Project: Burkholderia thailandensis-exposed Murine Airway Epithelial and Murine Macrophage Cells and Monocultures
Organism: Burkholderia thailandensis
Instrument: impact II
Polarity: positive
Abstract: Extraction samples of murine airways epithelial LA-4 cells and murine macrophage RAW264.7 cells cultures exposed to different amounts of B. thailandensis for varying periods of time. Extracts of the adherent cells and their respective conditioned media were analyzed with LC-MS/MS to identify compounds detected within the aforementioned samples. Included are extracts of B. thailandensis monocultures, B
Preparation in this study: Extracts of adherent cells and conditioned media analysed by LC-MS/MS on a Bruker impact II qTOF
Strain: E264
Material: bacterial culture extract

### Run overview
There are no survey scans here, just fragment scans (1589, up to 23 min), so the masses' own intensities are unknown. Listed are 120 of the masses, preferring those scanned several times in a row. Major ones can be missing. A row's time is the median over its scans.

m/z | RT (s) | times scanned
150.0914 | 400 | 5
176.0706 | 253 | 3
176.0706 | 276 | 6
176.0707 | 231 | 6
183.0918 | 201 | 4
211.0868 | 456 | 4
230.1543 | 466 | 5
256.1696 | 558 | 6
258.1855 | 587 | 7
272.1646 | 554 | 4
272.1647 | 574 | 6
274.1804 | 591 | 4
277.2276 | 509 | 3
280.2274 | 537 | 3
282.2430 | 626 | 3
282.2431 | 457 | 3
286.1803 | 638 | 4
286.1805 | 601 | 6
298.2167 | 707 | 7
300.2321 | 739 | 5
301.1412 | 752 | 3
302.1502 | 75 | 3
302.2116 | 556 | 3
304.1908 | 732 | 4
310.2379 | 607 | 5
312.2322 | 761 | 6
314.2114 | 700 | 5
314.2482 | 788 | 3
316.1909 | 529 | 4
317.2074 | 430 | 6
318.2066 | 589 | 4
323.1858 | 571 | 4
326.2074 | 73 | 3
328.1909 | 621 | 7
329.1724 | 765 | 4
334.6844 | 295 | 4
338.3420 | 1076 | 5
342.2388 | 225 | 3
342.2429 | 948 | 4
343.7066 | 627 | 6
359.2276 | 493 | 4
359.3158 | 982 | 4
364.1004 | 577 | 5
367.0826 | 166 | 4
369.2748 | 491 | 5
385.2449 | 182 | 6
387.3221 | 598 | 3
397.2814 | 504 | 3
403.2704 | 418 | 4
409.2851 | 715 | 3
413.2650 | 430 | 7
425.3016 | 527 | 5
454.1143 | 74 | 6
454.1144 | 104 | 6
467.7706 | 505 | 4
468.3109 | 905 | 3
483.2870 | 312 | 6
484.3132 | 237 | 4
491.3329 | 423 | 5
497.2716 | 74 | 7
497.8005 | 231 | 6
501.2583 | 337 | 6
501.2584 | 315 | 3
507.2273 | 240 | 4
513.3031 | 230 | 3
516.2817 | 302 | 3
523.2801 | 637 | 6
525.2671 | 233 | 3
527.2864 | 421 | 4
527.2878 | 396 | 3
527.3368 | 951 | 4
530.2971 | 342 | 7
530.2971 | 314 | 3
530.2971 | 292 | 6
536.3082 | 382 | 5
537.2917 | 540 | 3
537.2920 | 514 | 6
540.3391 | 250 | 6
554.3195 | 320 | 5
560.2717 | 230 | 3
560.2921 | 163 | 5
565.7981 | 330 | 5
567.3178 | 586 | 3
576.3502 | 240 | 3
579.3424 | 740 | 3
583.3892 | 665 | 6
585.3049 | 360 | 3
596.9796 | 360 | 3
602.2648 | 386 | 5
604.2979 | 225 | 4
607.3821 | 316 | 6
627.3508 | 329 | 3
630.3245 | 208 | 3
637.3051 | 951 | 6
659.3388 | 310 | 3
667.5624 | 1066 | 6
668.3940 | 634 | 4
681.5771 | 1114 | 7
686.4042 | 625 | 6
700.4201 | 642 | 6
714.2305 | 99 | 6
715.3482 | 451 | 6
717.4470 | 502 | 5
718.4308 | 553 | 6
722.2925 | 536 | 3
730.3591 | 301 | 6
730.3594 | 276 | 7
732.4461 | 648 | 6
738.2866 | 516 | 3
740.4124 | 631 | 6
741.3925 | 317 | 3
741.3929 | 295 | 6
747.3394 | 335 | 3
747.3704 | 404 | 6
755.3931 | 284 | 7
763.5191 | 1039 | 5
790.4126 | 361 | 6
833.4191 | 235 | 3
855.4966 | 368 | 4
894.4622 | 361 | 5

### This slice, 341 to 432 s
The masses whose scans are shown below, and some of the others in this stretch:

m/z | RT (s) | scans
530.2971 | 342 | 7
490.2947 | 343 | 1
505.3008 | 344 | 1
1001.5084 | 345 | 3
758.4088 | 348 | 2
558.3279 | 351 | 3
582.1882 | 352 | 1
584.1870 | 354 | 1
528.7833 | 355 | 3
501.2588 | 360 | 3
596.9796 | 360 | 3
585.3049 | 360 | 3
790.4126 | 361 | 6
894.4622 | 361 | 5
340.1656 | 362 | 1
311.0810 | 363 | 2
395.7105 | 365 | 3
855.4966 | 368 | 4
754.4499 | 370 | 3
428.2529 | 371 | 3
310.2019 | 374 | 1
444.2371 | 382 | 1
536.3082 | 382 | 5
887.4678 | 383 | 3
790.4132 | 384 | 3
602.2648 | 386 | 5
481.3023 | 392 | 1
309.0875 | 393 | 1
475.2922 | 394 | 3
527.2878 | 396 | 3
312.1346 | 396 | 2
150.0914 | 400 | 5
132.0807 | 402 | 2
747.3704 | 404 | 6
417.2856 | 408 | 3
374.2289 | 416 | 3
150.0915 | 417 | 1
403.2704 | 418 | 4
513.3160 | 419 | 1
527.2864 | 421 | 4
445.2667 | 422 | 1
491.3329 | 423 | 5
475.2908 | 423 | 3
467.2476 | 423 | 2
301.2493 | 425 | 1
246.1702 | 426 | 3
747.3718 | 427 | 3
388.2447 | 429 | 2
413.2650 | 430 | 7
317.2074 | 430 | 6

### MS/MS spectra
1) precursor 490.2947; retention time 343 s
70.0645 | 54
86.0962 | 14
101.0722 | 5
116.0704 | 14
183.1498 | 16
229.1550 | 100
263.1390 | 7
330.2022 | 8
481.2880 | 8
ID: Small ions: 116.0704 C5H10NO2+, 86.0962 C5H12N+. No confident formula. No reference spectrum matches.

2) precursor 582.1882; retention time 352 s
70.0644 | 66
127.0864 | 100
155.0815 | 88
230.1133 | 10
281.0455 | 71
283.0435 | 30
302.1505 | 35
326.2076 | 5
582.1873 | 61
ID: Small ions: 155.0815 C7H11N2O2+, 127.0864 C6H11N2O+. No confident formula. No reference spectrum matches.

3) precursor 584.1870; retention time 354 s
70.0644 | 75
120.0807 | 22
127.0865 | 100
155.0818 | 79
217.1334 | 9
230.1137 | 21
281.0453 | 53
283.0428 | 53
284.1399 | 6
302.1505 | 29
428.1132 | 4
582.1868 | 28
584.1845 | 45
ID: Small ions: 155.0818 C7H11N2O2+, 127.0865 C6H11N2O+, 120.0807 C8H10N+. No confident formula. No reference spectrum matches.

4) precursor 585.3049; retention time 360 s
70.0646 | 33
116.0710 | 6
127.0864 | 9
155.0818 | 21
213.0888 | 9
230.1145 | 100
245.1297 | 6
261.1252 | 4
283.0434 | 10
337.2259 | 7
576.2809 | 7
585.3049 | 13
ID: Small ions: 155.0818 C7H11N2O2+, 127.0864 C6H11N2O+, 116.0710 C5H10NO2+, 70.0646 C4H8N+. No confident formula. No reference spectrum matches.

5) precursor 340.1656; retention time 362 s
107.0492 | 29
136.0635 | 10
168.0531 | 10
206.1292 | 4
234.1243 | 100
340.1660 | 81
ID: Likely formula C19H21N3O3 ([M+H]+, ion C19H22N3O3+). Estimated probability 0.81.
Peak formulas, by exact mass: m/z 107.0492 C7H7O+; m/z 234.1243 C12H16N3O2+; m/z 340.1660 C19H22N3O3+ (precursor)

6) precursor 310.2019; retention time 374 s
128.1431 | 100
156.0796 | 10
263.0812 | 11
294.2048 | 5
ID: Ion formula probably C17H28NO4+. Estimated probability 0.80.
Peak formulas, by exact mass: m/z 128.1431 C8H18N+

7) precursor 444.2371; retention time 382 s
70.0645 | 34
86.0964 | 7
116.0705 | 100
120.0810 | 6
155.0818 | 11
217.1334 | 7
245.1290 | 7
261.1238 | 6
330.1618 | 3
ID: Small ions: 155.0818 C7H11N2O2+, 120.0810 C8H10N+, 116.0705 C5H10NO2+, 86.0964 C5H12N+. No confident formula. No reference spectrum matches.

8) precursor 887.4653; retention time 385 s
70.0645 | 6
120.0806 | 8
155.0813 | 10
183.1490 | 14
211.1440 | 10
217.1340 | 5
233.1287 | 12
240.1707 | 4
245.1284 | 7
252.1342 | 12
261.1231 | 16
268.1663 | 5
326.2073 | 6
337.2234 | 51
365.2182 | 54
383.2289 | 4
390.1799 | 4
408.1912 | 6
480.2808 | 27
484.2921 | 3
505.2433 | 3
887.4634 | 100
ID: Likely formula C46H62N8O10 ([M+H]+, ion C46H63N8O10+). Estimated probability 0.76.
Peak formulas, by exact mass: m/z 70.0645 C4H8N+; m/z 120.0806 C8H10N+; m/z 155.0813 C7H11N2O2+; m/z 183.1490 C10H19N2O+; m/z 211.1440 C11H19N2O2+; m/z 217.1340 C13H17N2O+; m/z 233.1287 C13H17N2O2+; m/z 240.1707 C12H22N3O2+; m/z 245.1284 C14H17N2O2+; m/z 252.1342 C12H18N3O3+; m/z 261.1231 C14H17N2O3+; m/z 268.1663 C13H22N3O3+; m/z 326.2073 C16H28N3O4+; m/z 337.2234 C17H29N4O3+; m/z 408.1912 C23H26N3O4+; m/z 887.4634 C46H63N8O10+ (precursor)

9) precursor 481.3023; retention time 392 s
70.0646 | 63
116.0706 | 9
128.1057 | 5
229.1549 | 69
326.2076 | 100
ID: Small ions: 116.0706 C5H10NO2+, 70.0646 C4H8N+. Tentative formulas, best first: C24H41N4O6+ 0.21. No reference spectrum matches.

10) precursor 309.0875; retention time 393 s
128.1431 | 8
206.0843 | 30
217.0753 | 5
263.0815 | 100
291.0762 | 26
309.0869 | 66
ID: Likely formula C17H12N2O4 ([M+H]+, ion C17H13N2O4+). Estimated probability 0.90.
Peak formulas, by exact mass: m/z 206.0843 C14H10N2+•; m/z 217.0753 C15H9N2+ (loss of C2H4O4); m/z 263.0815 C16H11N2O2+ (loss of CH2O2); m/z 291.0762 C17H11N2O3+ (loss of H2O); m/z 309.0869 C17H13N2O4+ (precursor)
Structure candidates for C17H12N2O4 [M+H]+, most likely first: Flazin, O=C(O)c1cc2c([nH]c3ccccc32)c(-c2ccc(CO)o2)n1: 0.40; Chaetominedione, O=c1[nH]c(O)c2cc3ccccc3nc2c1-c1ccc(CO)o1: 0.20; O=C(O)CN1C(=O)c2ccccc2N2C(=O)c3ccccc3C12: 0.08; O=C1OCC2=C1C(c1ccccn1)c1cc3c(cc1N2)OCO3: 0.03; other: 0.29

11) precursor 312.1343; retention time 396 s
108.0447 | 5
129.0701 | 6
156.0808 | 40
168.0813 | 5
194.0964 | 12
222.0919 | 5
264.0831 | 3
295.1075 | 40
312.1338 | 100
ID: Ion formula C17H18N3O3+; adduct and structure open. Estimated probability 0.99.
Peak formulas, by exact mass: m/z 108.0447 C6H6NO+; m/z 129.0701 C10H9+; m/z 156.0808 C11H10N+; m/z 168.0813 C12H10N+; m/z 194.0964 C14H12N+; m/z 222.0919 C15H12NO+ (loss of C2H6N2O2); m/z 295.1075 C17H15N2O3+ (loss of NH3); m/z 312.1338 C17H18N3O3+ (precursor)

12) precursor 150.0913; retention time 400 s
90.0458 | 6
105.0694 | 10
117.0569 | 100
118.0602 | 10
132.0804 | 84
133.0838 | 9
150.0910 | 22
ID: Likely formula C9H11NO ([M+H]+, ion C9H12NO+). Estimated probability 1.00.
Peak formulas, by exact mass: m/z 105.0694 C8H9+ (loss of CH3NO); m/z 117.0569 C8H7N+•; m/z 132.0804 C9H10N+ (loss of H2O); m/z 150.0910 C9H12NO+ (precursor)
Structure candidates for C9H11NO [M+H]+, most likely first: Cathinone, CC(N)C(=O)c1ccccc1: 0.37; 2-amino-1-(4-methylphenyl)ethanone, Cc1ccc(C(=O)CN)cc1: 0.05; 2-(methylamino)-1-phenylethanone, CNCC(=O)c1ccccc1: 0.04; other: 0.54

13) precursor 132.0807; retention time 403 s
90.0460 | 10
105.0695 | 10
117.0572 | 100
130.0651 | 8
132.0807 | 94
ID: Elutes with scan 12, and together they fit one molecule, C9H11NO, as [M+H]+ there and [M+H-H2O]+ here. The ion is then C9H10N+.
Peak formulas, by exact mass: m/z 90.0460 C7H6+•; m/z 105.0695 C8H9+ (loss of HCN); m/z 117.0572 C8H7N+•; m/z 132.0807 C9H10N+ (precursor)

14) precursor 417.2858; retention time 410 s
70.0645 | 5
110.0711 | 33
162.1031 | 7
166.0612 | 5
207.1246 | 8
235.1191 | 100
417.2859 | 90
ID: Ion formula C23H37N4O3+; adduct and structure open. Estimated probability 0.95.
Peak formulas, by exact mass: m/z 70.0645 C4H8N+; m/z 110.0711 C5H8N3+; m/z 162.1031 C9H12N3+; m/z 166.0612 C7H8N3O2+; m/z 207.1246 C10H15N4O+; m/z 235.1191 C11H15N4O2+; m/z 417.2859 C23H37N4O3+ (precursor)
Structure candidates for C23H38N4O4 [M+H-H2O]+, most likely first: CCCCCCCCCCCC(=O)NC(Cc1cnc[nH]1)C(=O)N1CCCC1C(=O)O (in silico): 0.23; other: 0.77

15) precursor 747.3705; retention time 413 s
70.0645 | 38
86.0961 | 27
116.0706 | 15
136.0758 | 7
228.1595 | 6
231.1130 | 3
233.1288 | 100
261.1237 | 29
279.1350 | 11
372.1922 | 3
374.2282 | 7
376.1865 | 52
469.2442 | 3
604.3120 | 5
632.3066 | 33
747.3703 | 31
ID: Likely formula C39H50N6O9 ([M+H]+, ion C39H51N6O9+). Estimated probability 0.96. Likely class: Polypeptides.
Peak formulas, by exact mass: m/z 70.0645 C4H8N+; m/z 86.0961 C5H12N+; m/z 116.0706 C5H10NO2+; m/z 136.0758 C8H10NO+; m/z 228.1595 C12H22NO3+; m/z 233.1288 C13H17N2O2+; m/z 261.1237 C14H17N2O3+; m/z 279.1350 C15H15N6+; m/z 374.2282 C17H32N3O6+; m/z 376.1865 C19H26N3O5+; m/z 604.3120 C33H42N5O6+; m/z 632.3066 C34H42N5O7+; m/z 747.3703 C39H51N6O9+ (precursor)
Structure candidates for C39H50N6O9 [M+H]+, most likely first: CC(C)CC(NC(=O)C(Cc1ccccc1)NC(=O)C1CCC(=O)N1)C(=O)N1CCCC1C(=O)NC(Cc1ccc(O)cc1)C(=O)N1CCCC1C(=O)O (in silico): 0.18; other: 0.82

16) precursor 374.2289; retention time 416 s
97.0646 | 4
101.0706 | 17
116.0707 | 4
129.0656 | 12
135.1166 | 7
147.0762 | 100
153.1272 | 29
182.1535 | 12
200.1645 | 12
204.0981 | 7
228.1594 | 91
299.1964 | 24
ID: Likely formula C17H31N3O6 ([M+H]+, ion C17H32N3O6+). Estimated probability 0.99.
Peak formulas, by exact mass: m/z 101.0706 C4H9N2O+; m/z 129.0656 C5H9N2O2+; m/z 135.1166 C10H15+; m/z 147.0762 C5H11N2O3+; m/z 153.1272 C10H17O+; m/z 182.1535 C11H20NO+; m/z 200.1645 C11H22NO2+; m/z 204.0981 C7H14N3O4+; m/z 228.1594 C12H22NO3+; m/z 299.1964 C15H27N2O4+ (loss of C2H5NO2)
Structure candidates for C17H31N3O6 [M+H]+, most likely first: CCCCCCCC(O)CC(=O)NCC(=O)NC(C)C(=O)NCC(=O)O (in silico): 0.18; other: 0.82

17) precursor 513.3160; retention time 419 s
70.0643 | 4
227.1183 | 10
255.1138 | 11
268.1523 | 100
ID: Ion formula C24H46N2NaO8+; adduct and structure open. Another ion of the same compound would help confirm this. Estimated probability 0.92.
Peak formulas, by exact mass: m/z 70.0643 C4H8N+; m/z 227.1183 C14H15N2O+; m/z 268.1523 C12H23NNaO4+

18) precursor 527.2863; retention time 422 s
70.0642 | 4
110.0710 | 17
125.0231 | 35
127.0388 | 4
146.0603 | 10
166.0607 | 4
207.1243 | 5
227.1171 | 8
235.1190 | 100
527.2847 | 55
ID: Small ions: 125.0231 C6H5O3+, 110.0710 C5H8N3+. Tentative formulas, best first: C28H39N4O6+ 0.15. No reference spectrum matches.

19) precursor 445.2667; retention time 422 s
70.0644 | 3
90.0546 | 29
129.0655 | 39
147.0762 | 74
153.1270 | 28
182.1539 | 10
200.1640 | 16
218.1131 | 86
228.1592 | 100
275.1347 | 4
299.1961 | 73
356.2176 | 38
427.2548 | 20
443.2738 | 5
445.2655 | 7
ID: Likely formula C20H36N4O7 ([M+H]+, ion C20H37N4O7+). Estimated probability 0.98.
Peak formulas, by exact mass: m/z 90.0546 C3H8NO2+; m/z 129.0655 C5H9N2O2+; m/z 147.0762 C5H11N2O3+; m/z 153.1270 C10H17O+; m/z 182.1539 C11H20NO+; m/z 200.1640 C11H22NO2+; m/z 218.1131 C8H16N3O4+; m/z 228.1592 C12H22NO3+; m/z 275.1347 C10H19N4O5+; m/z 299.1961 C15H27N2O4+; m/z 356.2176 C17H30N3O5+ (loss of C3H7NO2); m/z 427.2548 C20H35N4O6+ (loss of H2O); m/z 445.2655 C20H37N4O7+ (precursor)
Structure candidates for C20H36N4O7 [M+H]+, most likely first: CCCCCCCC(O)CC(=O)NCC(=O)NC(C)C(=O)NCC(=O)NC(C)C(=O)O (in silico): 0.15; other: 0.85

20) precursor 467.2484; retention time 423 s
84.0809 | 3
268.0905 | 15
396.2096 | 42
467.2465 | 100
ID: Comes out with scan 19, and the two masses fit one molecule, C20H36N4O7, as [M+H]+ there and [M+Na]+ here. The ion is then C20H36N4NaO7+.
Peak formulas, by exact mass: m/z 84.0809 C5H10N+; m/z 268.0905 C9H15N3NaO5+; m/z 396.2096 C17H31N3NaO6+ (loss of C3H5NO); m/z 467.2465 C20H36N4NaO7+ (precursor)

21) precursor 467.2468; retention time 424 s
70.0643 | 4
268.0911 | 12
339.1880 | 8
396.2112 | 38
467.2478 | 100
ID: Elutes with scan 19, and together they fit one molecule, C20H36N4O7, as [M+H]+ there and [M+Na]+ here. Without that clue: Ion formula probably C26H35N4O2S+. This scan alone may not settle the call. Estimated probability 0.73.
Peak formulas, by exact mass: m/z 70.0643 C4H8N+; m/z 268.0911 C15H14N3S+; m/z 339.1880 C21H27N2S+; m/z 396.2112 C23H30N3OS+ (loss of C3H5NO); m/z 467.2478 C26H35N4O2S+ (precursor)

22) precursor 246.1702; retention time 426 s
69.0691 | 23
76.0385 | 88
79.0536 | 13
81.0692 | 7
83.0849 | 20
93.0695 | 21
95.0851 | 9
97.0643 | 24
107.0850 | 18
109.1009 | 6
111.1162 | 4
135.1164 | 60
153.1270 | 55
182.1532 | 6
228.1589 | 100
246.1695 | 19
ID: Level 2: 3-hydroxydecanoyl glycine | C12H23NO4 | [M+H]+ | C(O)(CCCCCCC)CC(=O)NCC(=O)O.
Peak formulas, by exact mass: m/z 69.0691 C5H9+; m/z 76.0385 C2H6NO2+; m/z 79.0536 C6H7+; m/z 81.0692 C6H9+; m/z 83.0849 C6H11+; m/z 93.0695 C7H9+; m/z 95.0851 C7H11+; m/z 97.0643 C6H9O+; m/z 107.0850 C8H11+; m/z 109.1009 C8H13+; m/z 111.1162 C8H15+; m/z 135.1164 C10H15+; m/z 153.1270 C10H17O+ (loss of C2H7NO3); m/z 182.1532 C11H20NO+ (loss of CH2O2 + H2O); m/z 228.1589 C12H22NO3+ (loss of H2O); m/z 246.1695 C12H24NO4+ (precursor)

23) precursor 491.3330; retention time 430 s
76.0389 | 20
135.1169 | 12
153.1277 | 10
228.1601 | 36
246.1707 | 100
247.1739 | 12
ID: Elutes with scan 22, and together they fit one molecule, C12H23NO4, as [M+H]+ there and [2M+H]+ here. That would make the ion C24H47N2O8+.
Peak formulas, by exact mass: m/z 76.0389 C2H6NO2+; m/z 135.1169 C10H15+; m/z 153.1277 C10H17O+; m/z 228.1601 C12H22NO3+; m/z 246.1707 C12H24NO4+

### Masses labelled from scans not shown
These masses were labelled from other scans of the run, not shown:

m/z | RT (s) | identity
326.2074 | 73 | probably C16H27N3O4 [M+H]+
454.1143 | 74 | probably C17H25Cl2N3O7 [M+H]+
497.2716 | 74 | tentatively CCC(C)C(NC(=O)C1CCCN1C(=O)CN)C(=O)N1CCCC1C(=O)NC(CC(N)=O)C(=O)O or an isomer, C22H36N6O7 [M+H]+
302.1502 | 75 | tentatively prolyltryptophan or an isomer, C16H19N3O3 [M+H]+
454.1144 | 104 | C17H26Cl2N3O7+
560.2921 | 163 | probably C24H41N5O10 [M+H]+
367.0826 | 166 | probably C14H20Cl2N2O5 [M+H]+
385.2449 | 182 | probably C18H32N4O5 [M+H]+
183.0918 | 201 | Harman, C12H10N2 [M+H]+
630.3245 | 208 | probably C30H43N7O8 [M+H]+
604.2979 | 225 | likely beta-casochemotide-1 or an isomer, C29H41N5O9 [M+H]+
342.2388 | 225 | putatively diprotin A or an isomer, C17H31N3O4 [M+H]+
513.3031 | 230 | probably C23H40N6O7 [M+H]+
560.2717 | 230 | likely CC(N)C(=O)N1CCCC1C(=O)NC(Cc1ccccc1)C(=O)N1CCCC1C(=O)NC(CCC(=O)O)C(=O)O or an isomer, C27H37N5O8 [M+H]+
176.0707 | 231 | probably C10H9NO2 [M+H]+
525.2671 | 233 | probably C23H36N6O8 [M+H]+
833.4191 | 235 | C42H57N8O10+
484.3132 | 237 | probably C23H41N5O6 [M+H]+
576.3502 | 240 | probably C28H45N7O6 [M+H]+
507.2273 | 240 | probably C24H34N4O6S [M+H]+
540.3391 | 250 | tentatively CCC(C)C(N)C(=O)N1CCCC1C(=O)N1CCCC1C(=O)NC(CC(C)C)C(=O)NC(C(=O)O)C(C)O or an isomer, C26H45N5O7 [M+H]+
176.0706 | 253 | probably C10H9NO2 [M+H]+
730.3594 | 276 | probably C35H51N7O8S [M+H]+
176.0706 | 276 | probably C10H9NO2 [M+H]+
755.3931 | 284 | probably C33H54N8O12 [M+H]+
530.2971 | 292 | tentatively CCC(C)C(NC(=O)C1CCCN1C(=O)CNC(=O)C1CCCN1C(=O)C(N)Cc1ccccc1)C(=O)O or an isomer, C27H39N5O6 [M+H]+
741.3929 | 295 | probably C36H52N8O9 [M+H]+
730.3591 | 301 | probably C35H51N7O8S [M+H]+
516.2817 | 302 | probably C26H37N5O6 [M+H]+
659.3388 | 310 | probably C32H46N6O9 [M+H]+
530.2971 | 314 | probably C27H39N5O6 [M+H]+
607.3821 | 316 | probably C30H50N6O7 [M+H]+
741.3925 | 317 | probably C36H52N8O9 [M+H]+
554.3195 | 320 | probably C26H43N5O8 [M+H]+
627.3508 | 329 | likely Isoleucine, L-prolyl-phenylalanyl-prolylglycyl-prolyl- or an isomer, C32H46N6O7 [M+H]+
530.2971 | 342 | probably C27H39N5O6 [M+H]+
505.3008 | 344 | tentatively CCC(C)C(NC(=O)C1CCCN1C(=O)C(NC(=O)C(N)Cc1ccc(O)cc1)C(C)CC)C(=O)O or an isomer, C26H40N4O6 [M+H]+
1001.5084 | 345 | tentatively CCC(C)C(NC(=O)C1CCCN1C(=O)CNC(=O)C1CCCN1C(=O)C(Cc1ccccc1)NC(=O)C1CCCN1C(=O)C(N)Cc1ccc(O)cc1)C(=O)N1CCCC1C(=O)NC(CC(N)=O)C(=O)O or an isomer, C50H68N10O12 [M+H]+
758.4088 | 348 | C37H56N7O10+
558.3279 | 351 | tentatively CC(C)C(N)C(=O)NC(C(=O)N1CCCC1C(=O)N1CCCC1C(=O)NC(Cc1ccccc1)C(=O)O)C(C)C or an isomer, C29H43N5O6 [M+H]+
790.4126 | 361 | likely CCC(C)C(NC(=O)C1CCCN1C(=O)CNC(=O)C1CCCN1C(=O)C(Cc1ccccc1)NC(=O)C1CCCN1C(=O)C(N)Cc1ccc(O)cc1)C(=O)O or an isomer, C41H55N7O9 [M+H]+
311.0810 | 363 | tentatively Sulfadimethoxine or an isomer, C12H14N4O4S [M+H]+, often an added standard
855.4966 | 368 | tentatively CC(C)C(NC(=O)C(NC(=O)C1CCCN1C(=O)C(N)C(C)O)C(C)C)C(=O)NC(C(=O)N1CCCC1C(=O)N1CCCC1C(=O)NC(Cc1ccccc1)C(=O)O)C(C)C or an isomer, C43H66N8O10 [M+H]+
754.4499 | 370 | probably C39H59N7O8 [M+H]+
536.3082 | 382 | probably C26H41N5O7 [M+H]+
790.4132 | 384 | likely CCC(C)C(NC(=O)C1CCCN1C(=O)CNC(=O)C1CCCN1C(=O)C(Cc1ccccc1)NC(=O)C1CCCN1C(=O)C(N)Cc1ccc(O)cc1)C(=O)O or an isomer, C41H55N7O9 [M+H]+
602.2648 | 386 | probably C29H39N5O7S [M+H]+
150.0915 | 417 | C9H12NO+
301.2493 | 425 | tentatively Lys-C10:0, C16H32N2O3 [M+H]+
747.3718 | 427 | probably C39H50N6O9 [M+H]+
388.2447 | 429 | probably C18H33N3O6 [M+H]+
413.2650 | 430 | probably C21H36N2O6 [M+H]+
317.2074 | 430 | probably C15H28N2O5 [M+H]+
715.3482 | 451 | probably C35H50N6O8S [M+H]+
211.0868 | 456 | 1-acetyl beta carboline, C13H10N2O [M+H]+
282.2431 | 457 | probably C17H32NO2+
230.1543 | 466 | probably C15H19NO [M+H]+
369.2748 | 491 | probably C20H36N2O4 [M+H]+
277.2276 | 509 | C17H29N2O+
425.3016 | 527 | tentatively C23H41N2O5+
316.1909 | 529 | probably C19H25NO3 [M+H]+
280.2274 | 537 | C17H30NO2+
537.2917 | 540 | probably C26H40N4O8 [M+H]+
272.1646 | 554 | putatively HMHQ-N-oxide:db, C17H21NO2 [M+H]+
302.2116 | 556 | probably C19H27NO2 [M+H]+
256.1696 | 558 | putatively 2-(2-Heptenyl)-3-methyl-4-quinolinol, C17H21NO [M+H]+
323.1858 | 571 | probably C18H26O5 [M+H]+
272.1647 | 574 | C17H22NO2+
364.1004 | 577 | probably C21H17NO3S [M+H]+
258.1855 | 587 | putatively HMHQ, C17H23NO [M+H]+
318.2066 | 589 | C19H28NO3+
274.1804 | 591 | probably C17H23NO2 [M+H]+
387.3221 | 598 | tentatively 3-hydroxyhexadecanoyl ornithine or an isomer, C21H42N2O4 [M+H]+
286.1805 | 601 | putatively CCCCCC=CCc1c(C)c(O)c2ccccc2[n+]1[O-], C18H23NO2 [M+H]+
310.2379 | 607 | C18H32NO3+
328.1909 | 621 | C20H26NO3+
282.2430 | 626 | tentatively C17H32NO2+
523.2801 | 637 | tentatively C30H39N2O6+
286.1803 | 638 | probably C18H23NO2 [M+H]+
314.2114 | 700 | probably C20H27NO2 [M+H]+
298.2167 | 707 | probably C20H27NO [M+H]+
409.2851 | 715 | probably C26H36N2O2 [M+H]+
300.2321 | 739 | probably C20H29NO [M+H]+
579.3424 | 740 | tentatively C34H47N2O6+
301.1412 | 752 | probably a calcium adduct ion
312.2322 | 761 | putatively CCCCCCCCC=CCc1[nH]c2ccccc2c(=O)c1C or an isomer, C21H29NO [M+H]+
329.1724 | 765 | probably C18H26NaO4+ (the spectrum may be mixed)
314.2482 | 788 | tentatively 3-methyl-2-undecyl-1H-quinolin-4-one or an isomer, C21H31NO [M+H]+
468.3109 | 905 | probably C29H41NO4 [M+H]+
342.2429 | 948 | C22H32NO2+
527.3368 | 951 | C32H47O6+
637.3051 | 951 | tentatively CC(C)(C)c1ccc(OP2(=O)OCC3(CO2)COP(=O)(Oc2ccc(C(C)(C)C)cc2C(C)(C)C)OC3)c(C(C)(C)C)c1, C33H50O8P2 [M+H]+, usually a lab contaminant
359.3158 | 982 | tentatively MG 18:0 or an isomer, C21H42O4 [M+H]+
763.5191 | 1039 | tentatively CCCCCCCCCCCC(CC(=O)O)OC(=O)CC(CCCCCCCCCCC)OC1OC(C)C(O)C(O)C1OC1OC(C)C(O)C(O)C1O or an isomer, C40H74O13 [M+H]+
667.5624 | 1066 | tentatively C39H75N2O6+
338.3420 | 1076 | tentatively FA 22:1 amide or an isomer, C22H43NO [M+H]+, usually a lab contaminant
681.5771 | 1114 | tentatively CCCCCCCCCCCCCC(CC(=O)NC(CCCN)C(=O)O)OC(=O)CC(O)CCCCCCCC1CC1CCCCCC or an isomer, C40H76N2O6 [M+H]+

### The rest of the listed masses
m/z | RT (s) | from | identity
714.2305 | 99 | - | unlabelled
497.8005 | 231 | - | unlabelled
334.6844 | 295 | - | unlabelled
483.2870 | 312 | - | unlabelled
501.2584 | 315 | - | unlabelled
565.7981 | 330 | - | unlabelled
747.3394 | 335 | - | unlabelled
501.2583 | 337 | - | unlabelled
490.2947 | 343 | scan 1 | unlabelled
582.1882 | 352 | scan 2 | unlabelled
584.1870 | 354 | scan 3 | unlabelled
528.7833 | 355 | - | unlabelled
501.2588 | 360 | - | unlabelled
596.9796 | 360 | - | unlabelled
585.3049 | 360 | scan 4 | unlabelled
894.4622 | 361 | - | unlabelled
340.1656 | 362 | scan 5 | probably C19H21N3O3 [M+H]+
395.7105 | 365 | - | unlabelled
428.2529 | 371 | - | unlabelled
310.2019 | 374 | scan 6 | tentatively C17H28NO4+
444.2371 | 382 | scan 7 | unlabelled
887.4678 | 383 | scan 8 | probably C46H62N8O10 [M+H]+
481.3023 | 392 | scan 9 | unlabelled
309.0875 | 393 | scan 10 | probably C17H12N2O4 [M+H]+
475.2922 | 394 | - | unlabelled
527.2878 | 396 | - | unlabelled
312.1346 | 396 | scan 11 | C17H18N3O3+
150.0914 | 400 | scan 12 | probably C9H11NO [M+H]+
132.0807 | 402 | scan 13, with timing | probably [M+H-H2O]+ of the molecule that gives 150.0914 (C9H11NO)
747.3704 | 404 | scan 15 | probably C39H50N6O9 [M+H]+
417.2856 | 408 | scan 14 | C23H37N4O3+
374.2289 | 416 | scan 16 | probably C17H31N3O6 [M+H]+
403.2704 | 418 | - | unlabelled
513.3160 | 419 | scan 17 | probably C24H46N2NaO8+
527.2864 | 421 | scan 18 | unlabelled
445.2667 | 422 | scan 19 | probably C20H36N4O7 [M+H]+
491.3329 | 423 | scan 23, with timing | probably [2M+H]+ of the molecule that gives 246.1702 (putatively 3-hydroxydecanoyl glycine)
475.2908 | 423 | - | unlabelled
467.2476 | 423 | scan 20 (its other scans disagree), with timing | probably [M+Na]+ of the molecule that gives 445.2667 (C20H36N4O7)
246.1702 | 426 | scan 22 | putatively 3-hydroxydecanoyl glycine, C12H23NO4 [M+H]+
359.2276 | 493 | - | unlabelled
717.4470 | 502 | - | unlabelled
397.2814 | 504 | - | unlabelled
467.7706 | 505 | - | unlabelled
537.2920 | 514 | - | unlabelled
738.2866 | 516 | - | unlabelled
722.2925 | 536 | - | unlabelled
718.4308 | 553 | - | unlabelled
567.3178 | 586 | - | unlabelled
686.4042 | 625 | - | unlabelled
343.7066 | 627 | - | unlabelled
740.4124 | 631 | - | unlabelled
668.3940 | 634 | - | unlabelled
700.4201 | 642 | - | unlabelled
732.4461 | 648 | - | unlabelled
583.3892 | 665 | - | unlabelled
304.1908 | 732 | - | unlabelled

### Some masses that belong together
- At 400 s, 2 masses probably come from one molecule, C9H11NO: 150.0914 [M+H]+ and 132.0807 [M+H-H2O]+.
- At 422 s, 2 masses probably come from one molecule, C20H36N4O7: 445.2667 [M+H]+ and 467.2476 [M+Na]+.
- At 426 s, 2 masses probably come from one molecule, putatively 3-hydroxydecanoyl glycine (C12H23NO4): 246.1702 [M+H]+ and 491.3329 [2M+H]+.